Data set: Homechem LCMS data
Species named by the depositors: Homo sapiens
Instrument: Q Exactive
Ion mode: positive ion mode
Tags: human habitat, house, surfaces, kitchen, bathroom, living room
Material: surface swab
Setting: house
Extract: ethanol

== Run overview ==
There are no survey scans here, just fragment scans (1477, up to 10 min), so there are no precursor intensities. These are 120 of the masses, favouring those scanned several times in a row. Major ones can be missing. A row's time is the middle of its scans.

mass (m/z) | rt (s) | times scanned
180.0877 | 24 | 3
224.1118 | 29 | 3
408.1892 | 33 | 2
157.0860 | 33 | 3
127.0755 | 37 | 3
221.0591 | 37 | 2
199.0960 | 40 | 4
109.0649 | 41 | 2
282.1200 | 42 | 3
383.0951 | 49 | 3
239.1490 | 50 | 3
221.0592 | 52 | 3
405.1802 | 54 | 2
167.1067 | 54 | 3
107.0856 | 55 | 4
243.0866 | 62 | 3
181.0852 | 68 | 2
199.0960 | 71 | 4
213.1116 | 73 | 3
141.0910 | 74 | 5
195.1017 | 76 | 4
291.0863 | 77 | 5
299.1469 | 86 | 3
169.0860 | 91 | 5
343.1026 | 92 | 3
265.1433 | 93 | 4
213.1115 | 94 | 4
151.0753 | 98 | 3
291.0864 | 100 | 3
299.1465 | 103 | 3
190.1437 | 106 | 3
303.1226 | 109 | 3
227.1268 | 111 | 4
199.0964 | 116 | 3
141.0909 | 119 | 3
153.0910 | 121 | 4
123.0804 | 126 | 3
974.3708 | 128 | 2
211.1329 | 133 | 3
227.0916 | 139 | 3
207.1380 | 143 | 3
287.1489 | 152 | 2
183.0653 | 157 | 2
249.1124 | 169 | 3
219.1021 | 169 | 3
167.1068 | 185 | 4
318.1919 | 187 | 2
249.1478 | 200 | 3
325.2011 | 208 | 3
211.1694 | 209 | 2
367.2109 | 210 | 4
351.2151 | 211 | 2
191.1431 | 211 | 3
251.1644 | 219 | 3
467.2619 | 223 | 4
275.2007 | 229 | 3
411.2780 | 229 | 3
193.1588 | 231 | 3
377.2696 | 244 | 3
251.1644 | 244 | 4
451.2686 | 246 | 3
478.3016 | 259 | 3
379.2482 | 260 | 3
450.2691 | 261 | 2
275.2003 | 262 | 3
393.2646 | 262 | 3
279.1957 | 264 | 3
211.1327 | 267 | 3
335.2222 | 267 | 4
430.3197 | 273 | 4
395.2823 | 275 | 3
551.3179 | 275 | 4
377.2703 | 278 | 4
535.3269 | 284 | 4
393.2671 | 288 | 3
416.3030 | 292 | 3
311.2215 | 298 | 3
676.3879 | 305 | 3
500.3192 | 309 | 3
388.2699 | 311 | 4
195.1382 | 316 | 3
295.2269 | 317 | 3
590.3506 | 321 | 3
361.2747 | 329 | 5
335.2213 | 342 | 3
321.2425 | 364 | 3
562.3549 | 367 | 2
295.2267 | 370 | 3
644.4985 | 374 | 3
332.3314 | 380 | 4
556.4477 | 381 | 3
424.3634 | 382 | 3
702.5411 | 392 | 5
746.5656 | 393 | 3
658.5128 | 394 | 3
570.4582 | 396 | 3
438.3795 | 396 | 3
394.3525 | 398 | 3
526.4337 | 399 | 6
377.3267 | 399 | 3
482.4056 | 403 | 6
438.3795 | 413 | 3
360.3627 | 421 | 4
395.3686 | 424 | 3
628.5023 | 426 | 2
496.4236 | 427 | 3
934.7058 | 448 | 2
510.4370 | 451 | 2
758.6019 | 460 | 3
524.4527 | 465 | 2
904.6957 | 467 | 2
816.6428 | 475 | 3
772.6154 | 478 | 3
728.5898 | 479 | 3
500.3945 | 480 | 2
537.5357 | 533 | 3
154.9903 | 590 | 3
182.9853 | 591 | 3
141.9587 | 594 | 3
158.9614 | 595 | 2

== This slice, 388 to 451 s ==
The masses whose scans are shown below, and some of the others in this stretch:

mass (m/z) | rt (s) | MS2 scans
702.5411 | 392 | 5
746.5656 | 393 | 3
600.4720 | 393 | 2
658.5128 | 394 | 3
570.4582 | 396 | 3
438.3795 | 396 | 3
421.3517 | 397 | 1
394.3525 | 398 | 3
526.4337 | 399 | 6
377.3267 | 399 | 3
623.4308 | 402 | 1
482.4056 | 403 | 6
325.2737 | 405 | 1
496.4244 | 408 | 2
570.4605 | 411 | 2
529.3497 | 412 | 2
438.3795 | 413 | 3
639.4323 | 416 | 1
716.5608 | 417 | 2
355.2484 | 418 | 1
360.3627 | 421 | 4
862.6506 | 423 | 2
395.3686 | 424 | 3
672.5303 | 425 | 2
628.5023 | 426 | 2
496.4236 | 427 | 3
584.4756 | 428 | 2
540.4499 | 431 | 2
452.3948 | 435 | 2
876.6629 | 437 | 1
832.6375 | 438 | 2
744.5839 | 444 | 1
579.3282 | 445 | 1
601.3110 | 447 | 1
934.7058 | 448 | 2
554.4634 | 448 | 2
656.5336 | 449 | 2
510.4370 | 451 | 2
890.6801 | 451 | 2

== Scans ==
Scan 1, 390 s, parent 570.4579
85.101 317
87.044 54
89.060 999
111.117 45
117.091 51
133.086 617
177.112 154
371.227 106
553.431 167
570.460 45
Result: Level 3: related to the [M+NH4]+ ion of Polidocanol, CCCCCCCCCCCCOCCOCCOCCOCCOCCOCCOCCOCCOCCO, with -CH2O (-30.0106 Da). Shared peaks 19, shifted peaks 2. So [M+NH4]+ of C29H60O9. The formula is firmer than the structure.
Peak formulas, by exact mass: m/z 570.460 precursor | m/z 553.431 C29H61O9+ (NH3 lost) | m/z 371.227 C16H35O9+ | m/z 177.112 C8H17O4+ | m/z 133.086 C6H13O3+ | m/z 117.091 C6H13O2+ | m/z 111.117 C8H15+ | m/z 89.060 C4H9O2+ | m/z 87.044 C4H7O2+ | m/z 85.101 C6H13+

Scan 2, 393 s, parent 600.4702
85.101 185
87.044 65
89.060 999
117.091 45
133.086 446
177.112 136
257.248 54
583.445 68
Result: Ion C30H66NO10+, likely [M+NH4]+ of C30H62O10; structure open. Estimated probability 0.97. Class: Organooxygen compounds.
Peak formulas, by exact mass: m/z 257.248 C16H33O2+ | m/z 177.112 C8H17O4+ | m/z 133.086 C6H13O3+ | m/z 117.091 C6H13O2+ | m/z 89.060 C4H9O2+ | m/z 87.044 C4H7O2+ | m/z 85.101 C6H13+
Possible structures for C30H62O10 [M+NH4]+ (probability): 0.51 CCCCCCCCCCOCC(C)OCC(C)OCCOCCOCCOCCOCCOCCOCCO | 0.03 Polidocanol, CCCCCCCCCCCCOCCOCCOCCOCCOCCOCCOCCOCCOCCO | 0.46 other

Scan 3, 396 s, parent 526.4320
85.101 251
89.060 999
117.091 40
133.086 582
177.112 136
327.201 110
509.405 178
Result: Ion C27H60NO8+, likely [M+NH4]+ of C27H56O8; structure open. Estimated probability 0.96. Class: Organooxygen compounds.
Peak formulas, by exact mass: m/z 509.405 C27H57O8+ (NH3 lost) | m/z 327.201 C14H31O8+ | m/z 117.091 C6H13O2+ | m/z 85.101 C6H13+
Possible structures for C27H56O8 [M+NH4]+ (probability): 0.19 CCCCCCCCCCCCCOCCOCCOCCOCCOCCOCCOCCO | 0.10 CCCCCCCCCCCC(C)OCCOCCOCCOCCOCCOCCOCCO (in silico) | 0.71 other

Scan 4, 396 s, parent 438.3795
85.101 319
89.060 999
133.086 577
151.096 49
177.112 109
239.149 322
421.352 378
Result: Ion C23H52NO6+, likely [M+NH4]+ of C23H48O6; structure open. Estimated probability 0.99. Class: Organooxygen compounds.
Peak formulas, by exact mass: m/z 421.352 C23H49O6+ (NH3 lost) | m/z 239.149 C10H23O6+ | m/z 151.096 C6H15O4+ | m/z 85.101 C6H13+

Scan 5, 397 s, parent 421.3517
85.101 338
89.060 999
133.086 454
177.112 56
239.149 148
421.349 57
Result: Elutes with scan 4, and the two masses fit one molecule, C23H48O6, as [M+NH4]+ there and [M+H]+ here. The ion is then C23H49O6+.
Peak formulas, by exact mass: m/z 421.349 precursor | m/z 239.149 C10H23O6+ | m/z 85.101 C6H13+

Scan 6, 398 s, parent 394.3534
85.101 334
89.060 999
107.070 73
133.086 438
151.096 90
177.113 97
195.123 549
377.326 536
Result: Ion C21H48NO5+, likely [M+NH4]+ of C21H44O5; structure open. Estimated probability 0.99. Class: Organooxygen compounds.
Peak formulas, by exact mass: m/z 377.326 C21H45O5+ (NH3 lost) | m/z 195.123 C8H19O5+ | m/z 151.096 C6H15O4+ | m/z 107.070 C4H11O3+ | m/z 85.101 C6H13+
Possible structures for C21H44O5 [M+NH4]+ (probability): 0.39 2-[2-[2-(2-tridecoxyethoxy)ethoxy]ethoxy]ethanol, CCCCCCCCCCCCCOCCOCCOCCOCCO | 0.11 2-[2-[2-[2-(11-methyldodecoxy)ethoxy]ethoxy]ethoxy]ethanol, CC(C)CCCCCCCCCCOCCOCCOCCOCCO | 0.03 CCCCCCCCCC(C)CCOCCOCCOCCOCCO (in silico) | 0.47 other

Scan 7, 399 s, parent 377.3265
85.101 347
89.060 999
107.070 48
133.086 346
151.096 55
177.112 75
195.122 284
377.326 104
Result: Comes out with scan 6, and the two masses fit one molecule, C21H44O5, as [M+NH4]+ there and [M+H]+ here. The ion is then C21H45O5+.
Peak formulas, by exact mass: m/z 377.326 precursor | m/z 195.122 C8H19O5+ | m/z 151.096 C6H15O4+ | m/z 107.070 C4H11O3+ | m/z 85.101 C6H13+
Possible structures for C21H44O5 [M+H]+ (probability): 0.43 2-[2-[2-(2-tridecoxyethoxy)ethoxy]ethoxy]ethanol, CCCCCCCCCCCCCOCCOCCOCCOCCO | 0.05 2-[2-[2-[2-(11-methyldodecoxy)ethoxy]ethoxy]ethoxy]ethanol, CC(C)CCCCCCCCCCOCCOCCOCCOCCO | 0.52 other

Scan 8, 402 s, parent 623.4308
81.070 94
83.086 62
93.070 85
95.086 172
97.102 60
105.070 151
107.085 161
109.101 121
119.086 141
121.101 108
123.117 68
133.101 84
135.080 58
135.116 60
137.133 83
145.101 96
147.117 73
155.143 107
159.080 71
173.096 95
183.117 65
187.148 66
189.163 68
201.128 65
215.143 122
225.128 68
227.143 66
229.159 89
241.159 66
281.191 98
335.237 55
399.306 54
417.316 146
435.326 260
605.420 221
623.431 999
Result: The ion is C39H59O6+. Estimated probability 0.96.
Peak formulas, by exact mass: m/z 623.431 precursor | m/z 605.420 C39H57O5+ (H2O lost) | m/z 435.326 C30H43O2+ | m/z 417.316 C30H41O+ | m/z 399.306 C30H39+ | m/z 335.237 C24H31O+ | m/z 281.191 C20H25O+ | m/z 241.159 C17H21O+ | m/z 229.159 C16H21O+ | m/z 227.143 C16H19O+ | m/z 225.128 C16H17O+ | m/z 215.143 C15H19O+ | m/z 201.128 C14H17O+ | m/z 189.163 C14H21+ | m/z 187.148 C14H19+ | m/z 183.117 C14H15+ | m/z 173.096 C12H13O+ | m/z 159.080 C11H11O+ | m/z 155.143 C10H19O+ | m/z 147.117 C11H15+ | m/z 145.101 C11H13+ | m/z 137.133 C10H17+ | m/z 135.116 C10H15+ | m/z 133.101 C10H13+ | m/z 123.117 C9H15+ | m/z 121.101 C9H13+ | m/z 119.086 C9H11+ | m/z 109.101 C8H13+ | m/z 107.085 C8H11+ | m/z 105.070 C8H9+ | m/z 97.102 C7H13+ | m/z 95.086 C7H11+ | m/z 93.070 C7H9+ | m/z 83.086 C6H11+ | m/z 81.070 C6H9+

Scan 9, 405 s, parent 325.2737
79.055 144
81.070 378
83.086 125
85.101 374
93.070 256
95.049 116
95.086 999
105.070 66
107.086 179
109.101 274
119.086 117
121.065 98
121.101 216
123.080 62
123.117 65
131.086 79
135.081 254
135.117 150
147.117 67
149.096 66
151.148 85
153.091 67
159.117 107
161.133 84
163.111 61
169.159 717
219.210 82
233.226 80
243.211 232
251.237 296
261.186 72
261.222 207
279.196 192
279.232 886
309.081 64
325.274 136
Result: Ion C20H37O3+, likely [M+H]+ of C20H36O3; structure open. Estimated probability 0.78.
Peak formulas, by exact mass: m/z 325.274 precursor | m/z 279.232 C18H31O2+ (C2H6O lost) | m/z 261.222 C18H29O+ | m/z 251.237 C17H31O+ (C3H6O2 lost) | m/z 243.211 C18H27+ | m/z 233.226 C17H29+ (C3H8O3 lost) | m/z 219.210 C16H27+ | m/z 169.159 C11H21O+ | m/z 163.111 C11H15O+ | m/z 161.133 C12H17+ | m/z 159.117 C12H15+ | m/z 153.091 C9H13O2+ | m/z 151.148 C11H19+ | m/z 149.096 C10H13O+ | m/z 147.117 C11H15+ | m/z 135.117 C10H15+ | m/z 131.086 C10H11+ | m/z 123.117 C9H15+ | m/z 123.080 C8H11O+ | m/z 121.101 C9H13+ | m/z 121.065 C8H9O+ | m/z 119.086 C9H11+ | m/z 109.101 C8H13+ | m/z 107.086 C8H11+ | m/z 105.070 C8H9+ | m/z 95.086 C7H11+ | m/z 95.049 C6H7O+ | m/z 93.070 C7H9+ | m/z 85.101 C6H13+ | m/z 83.086 C6H11+ | m/z 81.070 C6H9+ | m/z 79.055 C6H7+

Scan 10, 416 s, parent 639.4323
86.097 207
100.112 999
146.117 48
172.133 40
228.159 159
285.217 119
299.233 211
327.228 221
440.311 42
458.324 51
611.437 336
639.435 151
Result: Ion C33H59N4O8+, likely [M+H]+ of C33H58N4O8; structure open. Estimated probability 1.00. Class: Peptidomimetics.
Peak formulas, by exact mass: m/z 639.435 precursor | m/z 611.437 C32H59N4O7+ (CO lost) | m/z 458.324 C23H44N3O6+ | m/z 440.311 C23H42N3O5+ | m/z 327.228 C17H31N2O4+ | m/z 299.233 C16H31N2O3+ | m/z 285.217 C15H29N2O3+ | m/z 228.159 C12H22NO3+ | m/z 172.133 C9H18NO2+ | m/z 146.117 C7H16NO2+ | m/z 100.112 C6H14N+ | m/z 86.097 C5H12N+

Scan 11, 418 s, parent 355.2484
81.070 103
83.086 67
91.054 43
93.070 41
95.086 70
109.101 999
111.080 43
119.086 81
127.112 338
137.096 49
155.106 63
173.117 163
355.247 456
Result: The ion is C20H35O5+. Estimated probability 0.97.
Peak formulas, by exact mass: m/z 355.247 precursor | m/z 173.117 C9H17O3+ | m/z 155.106 C9H15O2+ | m/z 137.096 C9H13O+ | m/z 127.112 C8H15O+ | m/z 119.086 C9H11+ | m/z 111.080 C7H11O+ | m/z 109.101 C8H13+ | m/z 95.086 C7H11+ | m/z 93.070 C7H9+ | m/z 91.054 C7H7+ | m/z 83.086 C6H11+ | m/z 81.070 C6H9+

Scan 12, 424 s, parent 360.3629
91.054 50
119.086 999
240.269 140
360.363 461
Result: The ion is C25H46N+. Estimated probability 1.00. Class: Benzene and substituted derivatives.
Peak formulas, by exact mass: m/z 360.363 precursor | m/z 240.269 C16H34N+ | m/z 119.086 C9H11+ | m/z 91.054 C7H7+

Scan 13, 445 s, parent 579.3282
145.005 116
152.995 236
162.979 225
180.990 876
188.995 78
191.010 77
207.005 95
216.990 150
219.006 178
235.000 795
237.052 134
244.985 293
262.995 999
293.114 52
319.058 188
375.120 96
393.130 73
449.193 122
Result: Tentative composition C28H52O10P+. Estimated probability 0.67.
Peak formulas, by exact mass: m/z 449.193 C20H34O9P+ | m/z 393.130 C16H26O9P+ | m/z 262.995 C8H8O8P+ | m/z 244.985 C8H6O7P+ | m/z 237.052 C8H14O6P+ | m/z 235.000 C7H8O7P+ | m/z 219.006 C7H8O6P+ | m/z 216.990 C7H6O6P+ | m/z 207.005 C6H8O6P+ | m/z 191.010 C6H8O5P+ | m/z 188.995 C6H6O5P+ | m/z 180.990 C4H6O6P+ | m/z 162.979 C4H4O5P+ | m/z 152.995 C3H6O5P+ | m/z 145.005 C5H6O3P+

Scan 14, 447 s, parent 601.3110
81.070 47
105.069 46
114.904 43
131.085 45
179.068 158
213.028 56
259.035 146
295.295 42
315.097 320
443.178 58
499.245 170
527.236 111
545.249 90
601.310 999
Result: Ion C28H51NaO10P+, likely [M+Na]+ of C28H51O10P; structure open. A better scan would help confirm this. Estimated probability 0.79.
Peak formulas, by exact mass: m/z 601.310 precursor | m/z 545.249 C24H43NaO10P+ (C4H8 lost) | m/z 315.097 C12H21NaO6P+ | m/z 259.035 C8H13NaO6P+ | m/z 213.028 C7H11NaO4P+ | m/z 179.068 C8H12NaO3+ | m/z 131.085 C10H11+ | m/z 105.069 C8H9+ | m/z 81.070 C6H9+

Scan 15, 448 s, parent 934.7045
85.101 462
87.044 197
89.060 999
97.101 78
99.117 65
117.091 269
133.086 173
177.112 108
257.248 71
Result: Ion C47H100NO16+, likely [M+NH4]+ of C47H96O16; structure open. Estimated probability 0.81.
Peak formulas, by exact mass: m/z 257.248 C16H33O2+ | m/z 177.112 C8H17O4+ | m/z 133.086 C6H13O3+ | m/z 117.091 C6H13O2+ | m/z 99.117 C7H15+ | m/z 97.101 C7H13+ | m/z 89.060 C4H9O2+ | m/z 87.044 C4H7O2+ | m/z 85.101 C6H13+

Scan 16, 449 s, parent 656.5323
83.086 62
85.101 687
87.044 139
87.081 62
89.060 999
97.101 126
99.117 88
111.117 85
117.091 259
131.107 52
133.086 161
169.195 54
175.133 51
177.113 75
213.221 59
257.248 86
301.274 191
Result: [M+NH4]+ of C34H70O10; a weak lead is CCCCCCCCCCCCCCCCOCCOCCOCCOCCOCCOCCOCCOCCOCCO or something close to it. Estimated probability 0.52. Class: Organooxygen compounds.
Peak formulas, by exact mass: m/z 301.274 C18H37O3+ | m/z 257.248 C16H33O2+ | m/z 213.221 C14H29O+ | m/z 175.133 C9H19O3+ | m/z 169.195 C12H25+ | m/z 131.107 C7H15O2+ | m/z 117.091 C6H13O2+ | m/z 111.117 C8H15+ | m/z 99.117 C7H15+ | m/z 97.101 C7H13+ | m/z 87.081 C5H11O+ | m/z 87.044 C4H7O2+ | m/z 85.101 C6H13+ | m/z 83.086 C6H11+

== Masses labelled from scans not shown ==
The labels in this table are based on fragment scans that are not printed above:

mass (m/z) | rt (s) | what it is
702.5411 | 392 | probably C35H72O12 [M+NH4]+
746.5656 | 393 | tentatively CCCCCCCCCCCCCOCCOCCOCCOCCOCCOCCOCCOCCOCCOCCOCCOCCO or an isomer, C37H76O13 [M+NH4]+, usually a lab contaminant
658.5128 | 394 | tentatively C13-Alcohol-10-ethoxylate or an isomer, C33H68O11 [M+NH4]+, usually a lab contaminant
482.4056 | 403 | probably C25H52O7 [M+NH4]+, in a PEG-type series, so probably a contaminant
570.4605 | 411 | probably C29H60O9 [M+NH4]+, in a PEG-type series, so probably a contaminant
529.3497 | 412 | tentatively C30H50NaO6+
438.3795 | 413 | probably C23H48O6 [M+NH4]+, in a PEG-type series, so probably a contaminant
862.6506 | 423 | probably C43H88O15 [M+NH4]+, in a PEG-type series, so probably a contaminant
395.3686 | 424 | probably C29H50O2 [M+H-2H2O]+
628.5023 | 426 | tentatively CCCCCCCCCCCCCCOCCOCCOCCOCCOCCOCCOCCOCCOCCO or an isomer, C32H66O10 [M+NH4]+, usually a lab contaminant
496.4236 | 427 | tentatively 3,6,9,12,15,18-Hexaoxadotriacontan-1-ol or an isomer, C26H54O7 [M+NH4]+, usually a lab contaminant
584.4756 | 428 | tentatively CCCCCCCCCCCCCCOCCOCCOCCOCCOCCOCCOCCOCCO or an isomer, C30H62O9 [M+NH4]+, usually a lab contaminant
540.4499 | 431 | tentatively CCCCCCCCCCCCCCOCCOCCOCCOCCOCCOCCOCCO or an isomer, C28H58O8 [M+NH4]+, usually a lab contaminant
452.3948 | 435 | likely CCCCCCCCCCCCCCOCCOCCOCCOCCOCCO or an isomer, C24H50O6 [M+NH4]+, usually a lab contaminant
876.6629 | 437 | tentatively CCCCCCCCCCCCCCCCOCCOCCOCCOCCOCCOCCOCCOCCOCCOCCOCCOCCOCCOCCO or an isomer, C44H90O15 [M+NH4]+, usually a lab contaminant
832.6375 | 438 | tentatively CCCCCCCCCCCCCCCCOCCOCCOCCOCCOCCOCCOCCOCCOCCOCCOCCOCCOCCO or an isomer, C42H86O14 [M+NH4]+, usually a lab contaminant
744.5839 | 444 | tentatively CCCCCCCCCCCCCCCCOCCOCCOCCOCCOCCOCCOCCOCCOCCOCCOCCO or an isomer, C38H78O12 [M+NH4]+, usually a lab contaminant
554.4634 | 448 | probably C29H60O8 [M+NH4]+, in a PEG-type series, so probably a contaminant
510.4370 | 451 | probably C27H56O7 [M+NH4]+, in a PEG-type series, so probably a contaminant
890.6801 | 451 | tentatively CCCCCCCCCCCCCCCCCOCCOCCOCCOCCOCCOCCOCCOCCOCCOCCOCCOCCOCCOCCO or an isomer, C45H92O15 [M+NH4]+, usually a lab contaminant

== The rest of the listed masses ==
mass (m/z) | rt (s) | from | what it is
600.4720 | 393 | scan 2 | probably C30H62O10 [M+NH4]+
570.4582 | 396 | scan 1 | probably C29H60O9 [M+NH4]+, in a PEG-type series, so probably a contaminant
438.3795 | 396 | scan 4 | probably C23H48O6 [M+NH4]+, in a PEG-type series, so probably a contaminant
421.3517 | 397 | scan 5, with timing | probably [M+H]+ of the molecule that gives 438.3795 (C23H48O6), in a PEG-type series, so probably a contaminant
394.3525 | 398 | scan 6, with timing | probably [M+NH4]+ of the molecule that gives 377.3267 (C21H44O5)
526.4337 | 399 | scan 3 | probably C27H56O8 [M+NH4]+, in a PEG-type series, so probably a contaminant
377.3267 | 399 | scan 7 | probably C21H44O5 [M+H]+
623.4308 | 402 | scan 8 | C39H59O6+
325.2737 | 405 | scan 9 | probably C20H36O3 [M+H]+
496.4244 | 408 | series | likely a PEG-type polymer or detergent, in a series 44.026 Da apart in neutral mass
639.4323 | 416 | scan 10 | probably C33H58N4O8 [M+H]+
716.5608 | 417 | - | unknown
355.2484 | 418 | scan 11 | C20H35O5+
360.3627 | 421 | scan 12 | C25H46N+
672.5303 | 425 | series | likely a PEG-type polymer or detergent, in a series 44.026 Da apart in neutral mass
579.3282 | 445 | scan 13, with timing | probably [M+H]+ of the molecule that gives 601.3110 (C28H51O10P)
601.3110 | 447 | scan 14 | probably C28H51O10P [M+Na]+
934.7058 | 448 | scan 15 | probably C47H96O16 [M+NH4]+, in a PEG-type series, so probably a contaminant
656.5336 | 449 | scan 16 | tentatively CCCCCCCCCCCCCCCCOCCOCCOCCOCCOCCOCCOCCOCCOCCO or an isomer, C34H70O10 [M+NH4]+, usually a lab contaminant

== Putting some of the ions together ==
- At 396 s, 2 masses probably come from one molecule, C23H48O6, in a PEG-type series, so probably a contaminant: 438.3795 [M+NH4]+ and 421.3517 [M+H]+.
- At 399 s, 2 masses probably come from one molecule, C21H44O5: 377.3267 [M+H]+ and 394.3525 [M+NH4]+.
- At 447 s, 2 masses probably come from one molecule, C28H51O10P: 601.3110 [M+Na]+ and 579.3282 [M+H]+.